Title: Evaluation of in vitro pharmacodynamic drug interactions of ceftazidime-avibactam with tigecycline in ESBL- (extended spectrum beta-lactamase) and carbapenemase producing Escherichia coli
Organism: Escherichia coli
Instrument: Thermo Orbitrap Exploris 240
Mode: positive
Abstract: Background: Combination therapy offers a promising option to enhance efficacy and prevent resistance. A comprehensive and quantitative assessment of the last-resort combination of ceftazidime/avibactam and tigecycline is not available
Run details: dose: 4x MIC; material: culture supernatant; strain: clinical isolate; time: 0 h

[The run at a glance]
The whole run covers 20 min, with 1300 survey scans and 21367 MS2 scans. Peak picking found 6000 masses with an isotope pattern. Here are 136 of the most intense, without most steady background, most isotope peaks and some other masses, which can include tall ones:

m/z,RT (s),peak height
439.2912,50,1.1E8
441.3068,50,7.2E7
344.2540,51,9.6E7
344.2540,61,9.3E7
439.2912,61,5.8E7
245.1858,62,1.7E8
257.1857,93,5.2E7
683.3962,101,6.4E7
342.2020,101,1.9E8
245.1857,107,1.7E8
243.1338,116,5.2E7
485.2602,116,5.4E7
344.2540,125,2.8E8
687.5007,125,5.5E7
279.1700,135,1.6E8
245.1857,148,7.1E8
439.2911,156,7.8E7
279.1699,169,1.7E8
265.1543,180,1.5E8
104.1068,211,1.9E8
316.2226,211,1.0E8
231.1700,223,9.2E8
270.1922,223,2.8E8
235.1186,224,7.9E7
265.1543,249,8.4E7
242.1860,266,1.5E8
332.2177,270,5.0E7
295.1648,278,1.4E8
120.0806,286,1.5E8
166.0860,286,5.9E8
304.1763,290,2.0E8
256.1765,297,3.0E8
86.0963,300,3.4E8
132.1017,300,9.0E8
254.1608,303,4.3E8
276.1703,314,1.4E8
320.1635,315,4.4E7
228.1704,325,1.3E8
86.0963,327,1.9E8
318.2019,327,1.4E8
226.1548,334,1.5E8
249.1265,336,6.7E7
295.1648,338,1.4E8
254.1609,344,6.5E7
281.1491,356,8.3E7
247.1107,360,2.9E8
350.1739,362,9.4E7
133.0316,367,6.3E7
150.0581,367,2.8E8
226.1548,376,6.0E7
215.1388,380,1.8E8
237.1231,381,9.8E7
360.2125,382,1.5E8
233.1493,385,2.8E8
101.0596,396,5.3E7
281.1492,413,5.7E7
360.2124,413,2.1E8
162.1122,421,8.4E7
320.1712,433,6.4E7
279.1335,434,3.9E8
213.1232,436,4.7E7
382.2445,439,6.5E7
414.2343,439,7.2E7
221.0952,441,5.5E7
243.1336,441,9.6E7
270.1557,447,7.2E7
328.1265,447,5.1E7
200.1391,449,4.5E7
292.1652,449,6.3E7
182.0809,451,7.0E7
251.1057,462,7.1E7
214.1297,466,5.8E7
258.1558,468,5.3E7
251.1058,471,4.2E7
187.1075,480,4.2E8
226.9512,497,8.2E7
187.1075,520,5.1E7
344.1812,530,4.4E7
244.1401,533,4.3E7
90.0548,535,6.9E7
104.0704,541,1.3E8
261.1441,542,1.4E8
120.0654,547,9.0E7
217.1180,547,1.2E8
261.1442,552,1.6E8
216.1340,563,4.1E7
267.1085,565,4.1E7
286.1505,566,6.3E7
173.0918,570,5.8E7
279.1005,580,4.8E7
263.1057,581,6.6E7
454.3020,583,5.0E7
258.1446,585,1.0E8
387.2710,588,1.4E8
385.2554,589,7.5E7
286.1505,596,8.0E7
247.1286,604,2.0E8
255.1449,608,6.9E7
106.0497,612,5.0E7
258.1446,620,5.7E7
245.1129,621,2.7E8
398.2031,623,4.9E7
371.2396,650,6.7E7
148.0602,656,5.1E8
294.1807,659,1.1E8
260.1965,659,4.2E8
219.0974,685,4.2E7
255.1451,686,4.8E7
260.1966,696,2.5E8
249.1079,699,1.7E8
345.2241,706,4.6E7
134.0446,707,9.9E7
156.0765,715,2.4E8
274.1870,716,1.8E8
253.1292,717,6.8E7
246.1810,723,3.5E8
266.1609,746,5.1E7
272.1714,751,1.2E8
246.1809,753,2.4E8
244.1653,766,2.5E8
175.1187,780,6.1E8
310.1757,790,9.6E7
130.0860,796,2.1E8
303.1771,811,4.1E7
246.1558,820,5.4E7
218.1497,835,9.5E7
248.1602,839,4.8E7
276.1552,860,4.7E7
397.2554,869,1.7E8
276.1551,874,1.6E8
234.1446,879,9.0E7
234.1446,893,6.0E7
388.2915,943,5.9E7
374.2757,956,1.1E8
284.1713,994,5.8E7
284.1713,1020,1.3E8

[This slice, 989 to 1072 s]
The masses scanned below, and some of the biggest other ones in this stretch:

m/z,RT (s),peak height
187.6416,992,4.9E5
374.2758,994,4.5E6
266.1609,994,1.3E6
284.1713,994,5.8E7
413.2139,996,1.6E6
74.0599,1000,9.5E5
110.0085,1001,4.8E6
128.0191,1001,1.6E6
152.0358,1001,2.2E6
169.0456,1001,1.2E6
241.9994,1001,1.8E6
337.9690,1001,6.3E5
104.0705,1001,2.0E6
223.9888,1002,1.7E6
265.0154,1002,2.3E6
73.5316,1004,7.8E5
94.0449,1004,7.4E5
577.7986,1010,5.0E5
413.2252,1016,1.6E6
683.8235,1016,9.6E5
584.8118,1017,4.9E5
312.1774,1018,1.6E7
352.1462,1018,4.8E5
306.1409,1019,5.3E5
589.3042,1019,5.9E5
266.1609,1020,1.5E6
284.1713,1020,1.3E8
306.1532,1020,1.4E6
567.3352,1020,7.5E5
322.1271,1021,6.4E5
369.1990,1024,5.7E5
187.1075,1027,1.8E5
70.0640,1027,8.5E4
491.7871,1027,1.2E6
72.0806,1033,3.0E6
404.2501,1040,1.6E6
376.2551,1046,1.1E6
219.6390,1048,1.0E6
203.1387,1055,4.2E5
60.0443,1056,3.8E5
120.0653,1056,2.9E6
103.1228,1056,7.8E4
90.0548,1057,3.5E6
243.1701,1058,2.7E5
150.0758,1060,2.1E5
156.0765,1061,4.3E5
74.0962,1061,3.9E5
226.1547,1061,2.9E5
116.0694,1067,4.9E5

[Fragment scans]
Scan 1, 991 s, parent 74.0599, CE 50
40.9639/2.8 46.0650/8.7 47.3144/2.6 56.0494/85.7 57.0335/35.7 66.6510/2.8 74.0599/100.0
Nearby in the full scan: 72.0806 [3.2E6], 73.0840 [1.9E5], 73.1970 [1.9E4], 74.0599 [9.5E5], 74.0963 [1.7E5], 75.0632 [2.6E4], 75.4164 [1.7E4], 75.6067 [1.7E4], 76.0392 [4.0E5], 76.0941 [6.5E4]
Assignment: Ion C3H8NO+, likely [M+H]+ of C3H7NO; structure open.
Candidates for C3H7NO [M+H]+, with the chance of each:
Aminoacetone, CC(=O)CN, p=39%
Propanamide, CCC(N)=O, p=9%
2-aminoprop-2-en-1-ol, C=C(N)CO, p=3%
not listed, p=49%
Assigned peaks:
74.0599 C3H8NO+ (precursor)
57.0335 C3H5O+ (loss of NH3)
56.0494 C3H6N+ (loss of H2O)
46.0650 C2H8N+ (loss of CO)

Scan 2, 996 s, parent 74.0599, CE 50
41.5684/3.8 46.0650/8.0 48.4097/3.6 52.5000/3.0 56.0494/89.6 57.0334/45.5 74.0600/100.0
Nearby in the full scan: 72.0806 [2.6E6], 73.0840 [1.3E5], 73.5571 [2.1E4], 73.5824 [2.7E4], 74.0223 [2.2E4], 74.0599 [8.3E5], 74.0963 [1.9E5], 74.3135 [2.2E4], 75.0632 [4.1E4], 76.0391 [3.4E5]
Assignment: Ion C3H8NO+, likely [M+H]+ of C3H7NO; structure open.
Candidates for C3H7NO [M+H]+, with the chance of each:
Aminoacetone, CC(=O)CN, p=39%
Propanamide, CCC(N)=O, p=9%
2-aminoprop-2-en-1-ol, C=C(N)CO, p=3%
not listed, p=49%
Assigned peaks:
74.0600 C3H8NO+ (precursor)
57.0334 C3H5O+ (loss of NH3)
56.0494 C3H6N+ (loss of H2O)
46.0650 C2H8N+ (loss of CO)

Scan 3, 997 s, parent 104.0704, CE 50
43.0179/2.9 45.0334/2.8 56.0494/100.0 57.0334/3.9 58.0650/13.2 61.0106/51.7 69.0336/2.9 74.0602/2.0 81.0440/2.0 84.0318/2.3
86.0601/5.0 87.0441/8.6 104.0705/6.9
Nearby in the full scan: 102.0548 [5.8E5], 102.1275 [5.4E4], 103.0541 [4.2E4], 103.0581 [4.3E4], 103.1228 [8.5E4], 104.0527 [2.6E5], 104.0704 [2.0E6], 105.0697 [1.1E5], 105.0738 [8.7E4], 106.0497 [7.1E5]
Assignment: Ion C4H10NO2+, likely [M+H]+ of C4H9NO2; structure open.
Candidates for C4H9NO2 [M+H]+, with the chance of each:
(3-aminooxetan-3-yl)methanol, NC1(CO)COC1, p=11%
not listed, p=89%
Assigned peaks:
104.0705 C4H10NO2+ (precursor)
87.0441 C4H7O2+ (loss of NH3)
86.0601 C4H8NO+ (loss of H2O)
58.0650 C3H8N+ (loss of CH2O2)
56.0494 C3H6N+ (loss of CH4O2)

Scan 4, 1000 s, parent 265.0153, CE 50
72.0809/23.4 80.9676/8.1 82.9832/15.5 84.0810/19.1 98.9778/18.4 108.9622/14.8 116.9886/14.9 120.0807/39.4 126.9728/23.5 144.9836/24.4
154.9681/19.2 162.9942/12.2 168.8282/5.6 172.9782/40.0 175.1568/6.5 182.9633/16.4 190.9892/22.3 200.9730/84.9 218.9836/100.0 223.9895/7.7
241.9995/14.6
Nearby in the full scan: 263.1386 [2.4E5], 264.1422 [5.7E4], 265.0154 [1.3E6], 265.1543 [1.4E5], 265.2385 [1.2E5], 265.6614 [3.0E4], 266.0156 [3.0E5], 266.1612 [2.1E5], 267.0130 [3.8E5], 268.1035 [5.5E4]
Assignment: Likely inorganic or metal-containing ion.

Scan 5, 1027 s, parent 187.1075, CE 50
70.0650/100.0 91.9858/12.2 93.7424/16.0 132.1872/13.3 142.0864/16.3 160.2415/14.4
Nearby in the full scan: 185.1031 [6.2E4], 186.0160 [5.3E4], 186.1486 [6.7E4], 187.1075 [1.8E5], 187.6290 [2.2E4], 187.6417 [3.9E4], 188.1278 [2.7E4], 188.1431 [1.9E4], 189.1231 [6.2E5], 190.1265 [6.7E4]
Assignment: Ion C8H15N2O3+, likely [M+H]+ of C8H14N2O3; structure open. Class: Carboxylic acids and derivatives.
Candidates for C8H14N2O3 [M+H]+, with the chance of each:
Alanyl-proline, CC(N)C(=O)N1CCCC1C(=O)O, p=32%
Ethyl (2S)-2-carbamoylpyrrolidine-1-carboxylate, CCOC(=O)N1CCCC1C(N)=O, p=3%
not listed, p=65%
Assigned peaks:
142.0864 C7H12NO2+ (loss of CH3NO)
70.0650 C4H8N+ (loss of C4H7NO3)

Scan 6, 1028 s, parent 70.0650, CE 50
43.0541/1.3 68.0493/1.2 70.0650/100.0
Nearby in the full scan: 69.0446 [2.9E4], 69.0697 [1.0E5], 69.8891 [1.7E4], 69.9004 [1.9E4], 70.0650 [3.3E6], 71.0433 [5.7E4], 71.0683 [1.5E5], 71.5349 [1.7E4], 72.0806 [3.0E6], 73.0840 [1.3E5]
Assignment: Composition C4H8N+; not identified further.
Assigned peaks:
70.0650 C4H8N+ (precursor)
43.0541 C3H7+ (loss of HCN)

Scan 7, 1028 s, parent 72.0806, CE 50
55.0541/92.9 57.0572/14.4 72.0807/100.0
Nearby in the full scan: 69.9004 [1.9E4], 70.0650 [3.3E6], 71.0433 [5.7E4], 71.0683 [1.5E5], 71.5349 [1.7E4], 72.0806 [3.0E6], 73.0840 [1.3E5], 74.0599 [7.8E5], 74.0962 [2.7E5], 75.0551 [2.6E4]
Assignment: Composition C4H10N+; not identified further. May be an in-source fragment.
Assigned peaks:
72.0807 C4H10N+ (precursor)
55.0541 C4H7+ (loss of NH3)

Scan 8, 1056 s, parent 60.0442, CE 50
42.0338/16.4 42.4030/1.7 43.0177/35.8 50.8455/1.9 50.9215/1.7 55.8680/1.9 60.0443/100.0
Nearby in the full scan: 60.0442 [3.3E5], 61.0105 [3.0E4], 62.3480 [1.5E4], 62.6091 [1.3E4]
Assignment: Composition C2H6NO+; not identified further.
Assigned peaks:
60.0443 C2H6NO+ (precursor)
43.0177 C2H3O+ (loss of NH3)
42.0338 C2H4N+ (loss of H2O)

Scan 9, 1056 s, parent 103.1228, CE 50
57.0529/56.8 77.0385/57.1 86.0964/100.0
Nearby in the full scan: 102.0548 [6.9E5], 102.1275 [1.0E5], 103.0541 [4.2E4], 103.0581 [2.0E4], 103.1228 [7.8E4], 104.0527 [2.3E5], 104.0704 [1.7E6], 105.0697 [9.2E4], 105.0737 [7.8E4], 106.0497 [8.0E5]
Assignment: Ion C5H15N2+, likely [M+H]+ of C5H14N2; structure open.

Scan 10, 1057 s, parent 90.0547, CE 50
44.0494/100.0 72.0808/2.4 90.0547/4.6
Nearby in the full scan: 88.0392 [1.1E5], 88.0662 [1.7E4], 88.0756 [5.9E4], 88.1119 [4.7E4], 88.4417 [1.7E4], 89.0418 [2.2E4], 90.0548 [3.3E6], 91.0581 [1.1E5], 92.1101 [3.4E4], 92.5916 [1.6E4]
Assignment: [M+H]+ of C3H7NO2; best candidate, uncertain: Alanine, CC(N)C(=O)O.
Candidates for C3H7NO2 [M+H]+, with the chance of each:
Alanine, CC(N)C(=O)O, p=51%
Sarcosine, CNCC(=O)O, p=13%
not listed, p=36%
Assigned peaks:
90.0547 C3H8NO2+ (precursor)
44.0494 C2H6N+ (loss of CH2O2)

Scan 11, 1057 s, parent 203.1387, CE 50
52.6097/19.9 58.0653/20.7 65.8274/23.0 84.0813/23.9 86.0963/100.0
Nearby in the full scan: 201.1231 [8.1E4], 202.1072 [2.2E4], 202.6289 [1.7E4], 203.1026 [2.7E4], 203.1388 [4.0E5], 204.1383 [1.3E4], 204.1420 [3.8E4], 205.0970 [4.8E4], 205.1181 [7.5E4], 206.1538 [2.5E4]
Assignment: Composition C9H19N2O3+; not identified further.
Assigned peaks:
86.0963 C5H12N+ (loss of C4H7NO3)
84.0813 C5H10N+ (loss of C4H9NO3)
58.0653 C3H8N+ (loss of C6H11NO3)

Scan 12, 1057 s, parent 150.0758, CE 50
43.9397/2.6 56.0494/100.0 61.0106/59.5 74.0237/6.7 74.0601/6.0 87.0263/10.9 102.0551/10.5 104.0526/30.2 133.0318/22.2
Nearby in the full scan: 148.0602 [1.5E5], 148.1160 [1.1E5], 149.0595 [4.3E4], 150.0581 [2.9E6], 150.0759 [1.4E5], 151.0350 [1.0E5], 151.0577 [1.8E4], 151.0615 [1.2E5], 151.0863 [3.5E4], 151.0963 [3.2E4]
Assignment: Ion C5H12NO4+, likely [M+H]+ of C5H11NO4; structure open. Some main peaks are unassigned, so the spectrum may be mixed. The spectrum may be mixed.

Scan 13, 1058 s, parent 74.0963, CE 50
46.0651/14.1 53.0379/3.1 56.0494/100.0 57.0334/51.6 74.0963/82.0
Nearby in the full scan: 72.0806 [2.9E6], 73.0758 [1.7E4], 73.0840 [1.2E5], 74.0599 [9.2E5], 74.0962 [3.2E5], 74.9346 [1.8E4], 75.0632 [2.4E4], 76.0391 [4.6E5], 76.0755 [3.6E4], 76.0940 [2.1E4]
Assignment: Ion formula probably C4H12N+. The spectrum may be mixed.

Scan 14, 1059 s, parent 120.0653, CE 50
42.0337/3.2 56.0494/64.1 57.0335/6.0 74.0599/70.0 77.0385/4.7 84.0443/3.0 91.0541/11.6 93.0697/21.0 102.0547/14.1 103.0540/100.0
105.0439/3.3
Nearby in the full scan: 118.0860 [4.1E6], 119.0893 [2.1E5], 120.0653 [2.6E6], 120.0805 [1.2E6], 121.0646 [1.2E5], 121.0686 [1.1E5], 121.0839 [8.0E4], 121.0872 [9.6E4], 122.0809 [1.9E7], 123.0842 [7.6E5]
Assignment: Composition C4H10NO3+; not identified further.
Assigned peaks:
102.0547 C4H8NO2+ (loss of H2O)
74.0599 C3H8NO+ (loss of CH2O2)
57.0335 C3H5O+ (loss of CH5NO2)
56.0494 C3H6N+ (loss of CH2O2 + H2O)

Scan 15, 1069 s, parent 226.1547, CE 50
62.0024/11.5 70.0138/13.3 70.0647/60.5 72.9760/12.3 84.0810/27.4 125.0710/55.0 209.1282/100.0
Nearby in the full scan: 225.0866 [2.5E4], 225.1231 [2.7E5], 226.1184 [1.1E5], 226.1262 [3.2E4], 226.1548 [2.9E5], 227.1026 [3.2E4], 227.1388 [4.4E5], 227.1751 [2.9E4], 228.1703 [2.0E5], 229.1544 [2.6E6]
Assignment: Ion C11H20N3O2+, likely [M+H]+ of C11H19N3O2; structure open.
Assigned peaks:
209.1282 C11H17N2O2+ (loss of NH3)
125.0710 C6H9N2O+ (loss of C5H11NO)
84.0810 C5H10N+ (loss of C6H10N2O2)
70.0647 C4H8N+ (loss of C7H12N2O2)
62.0024 C4N+

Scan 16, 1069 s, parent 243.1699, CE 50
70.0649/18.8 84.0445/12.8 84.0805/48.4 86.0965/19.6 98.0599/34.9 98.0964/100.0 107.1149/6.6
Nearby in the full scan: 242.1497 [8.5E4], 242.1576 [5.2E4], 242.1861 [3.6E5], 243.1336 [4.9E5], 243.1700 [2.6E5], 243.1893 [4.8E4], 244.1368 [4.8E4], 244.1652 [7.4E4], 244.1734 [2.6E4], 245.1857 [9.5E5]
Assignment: Composition C12H23N2O3+; not identified further.
Assigned peaks:
98.0964 C6H12N+ (loss of C6H11NO3)
98.0599 C5H8NO+ (loss of C7H15NO2)
86.0965 C5H12N+ (loss of C7H11NO3)
84.0805 C5H10N+ (loss of C7H13NO3)
84.0445 C4H6NO+ (loss of C8H17NO2)
70.0649 C4H8N+ (loss of C8H15NO3)

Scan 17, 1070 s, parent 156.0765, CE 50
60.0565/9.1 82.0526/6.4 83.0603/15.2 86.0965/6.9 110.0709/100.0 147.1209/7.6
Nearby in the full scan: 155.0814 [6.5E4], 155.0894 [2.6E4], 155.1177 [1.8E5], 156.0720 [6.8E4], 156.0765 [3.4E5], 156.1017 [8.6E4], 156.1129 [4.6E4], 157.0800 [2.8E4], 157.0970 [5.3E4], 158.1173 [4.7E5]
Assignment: Composition C6H10N3O2+; not identified further.
Assigned peaks:
110.0709 C5H8N3+ (loss of CH2O2)
83.0603 C4H7N2+ (loss of C2H3NO2)

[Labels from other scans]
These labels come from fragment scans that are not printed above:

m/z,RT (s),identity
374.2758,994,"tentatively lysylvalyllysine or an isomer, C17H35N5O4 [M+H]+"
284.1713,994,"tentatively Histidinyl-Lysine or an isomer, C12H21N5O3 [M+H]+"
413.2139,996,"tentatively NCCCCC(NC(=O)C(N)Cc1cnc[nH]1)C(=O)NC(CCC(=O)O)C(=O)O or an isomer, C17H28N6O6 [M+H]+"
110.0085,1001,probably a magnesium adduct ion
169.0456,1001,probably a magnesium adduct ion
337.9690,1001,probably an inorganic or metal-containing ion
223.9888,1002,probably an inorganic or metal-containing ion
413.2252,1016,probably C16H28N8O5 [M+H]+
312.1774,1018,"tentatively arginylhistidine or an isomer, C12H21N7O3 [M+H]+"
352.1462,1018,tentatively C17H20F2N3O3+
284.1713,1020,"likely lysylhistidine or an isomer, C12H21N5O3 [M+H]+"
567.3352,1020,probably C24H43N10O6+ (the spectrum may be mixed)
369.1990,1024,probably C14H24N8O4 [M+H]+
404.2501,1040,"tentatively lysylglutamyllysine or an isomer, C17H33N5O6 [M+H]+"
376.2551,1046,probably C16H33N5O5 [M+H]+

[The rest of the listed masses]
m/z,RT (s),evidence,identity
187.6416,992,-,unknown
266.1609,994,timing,probably [M+H-H2O]+ of the molecule that gives 284.1713 (tentatively Histidinyl-Lysine or an isomer)
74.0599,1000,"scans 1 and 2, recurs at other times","probably C3H7NO [M+H]+ (perhaps background, or a peak's tail)"
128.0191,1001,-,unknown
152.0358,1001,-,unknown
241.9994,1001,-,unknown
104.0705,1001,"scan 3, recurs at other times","probably C4H9NO2 [M+H]+ (perhaps background, or a peak's tail)"
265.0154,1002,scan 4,probably an inorganic or metal-containing ion
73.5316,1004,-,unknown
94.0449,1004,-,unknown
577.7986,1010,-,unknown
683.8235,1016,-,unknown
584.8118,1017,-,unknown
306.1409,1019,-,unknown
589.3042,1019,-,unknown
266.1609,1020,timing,probably [M+H-H2O]+ of the molecule that gives 284.1713 (likely lysylhistidine or an isomer)
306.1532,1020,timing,probably [M+Na]+ of the molecule that gives 284.1713 (likely lysylhistidine or an isomer)
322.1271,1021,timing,probably [M+K]+ of the molecule that gives 284.1713 (likely lysylhistidine or an isomer)
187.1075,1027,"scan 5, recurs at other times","probably C8H14N2O3 [M+H]+ (perhaps background, or a peak's tail)"
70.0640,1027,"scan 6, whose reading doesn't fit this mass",unknown
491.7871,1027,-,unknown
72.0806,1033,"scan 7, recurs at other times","C4H10N+ (perhaps background, or a peak's tail)"
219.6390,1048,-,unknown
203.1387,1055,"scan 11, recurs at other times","C9H19N2O3+ (perhaps background, or a peak's tail)"
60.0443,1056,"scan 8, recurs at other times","C2H6NO+ (perhaps background, or a peak's tail)"
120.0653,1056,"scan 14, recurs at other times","C4H10NO3+ (perhaps background, or a peak's tail)"
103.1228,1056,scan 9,probably C5H14N2 [M+H]+
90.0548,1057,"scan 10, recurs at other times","tentatively Alanine, C3H7NO2 [M+H]+ (perhaps background, or a peak's tail)"
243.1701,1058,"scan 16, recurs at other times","C12H23N2O3+ (perhaps background, or a peak's tail)"
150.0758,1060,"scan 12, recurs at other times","probably C5H11NO4 [M+H]+ (the spectrum may be mixed) (perhaps background, or a peak's tail)"
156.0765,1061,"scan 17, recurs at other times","C6H10N3O2+ (perhaps background, or a peak's tail)"
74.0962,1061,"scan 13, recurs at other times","tentatively C4H12N+ (the spectrum may be mixed) (perhaps background, or a peak's tail)"
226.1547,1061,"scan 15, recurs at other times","probably C11H19N3O2 [M+H]+ (perhaps background, or a peak's tail)"
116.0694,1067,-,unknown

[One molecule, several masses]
- At 994 s, 2 masses probably come from one molecule, tentatively Histidinyl-Lysine or an isomer (C12H21N5O3): 284.1713 [M+H]+ and 266.1609 [M+H-H2O]+.
- At 1020 s, 4 masses probably come from one molecule, likely lysylhistidine or an isomer (C12H21N5O3): 284.1713 [M+H]+, 306.1532 [M+Na]+, 322.1271 [M+K]+ and 266.1609 [M+H-H2O]+.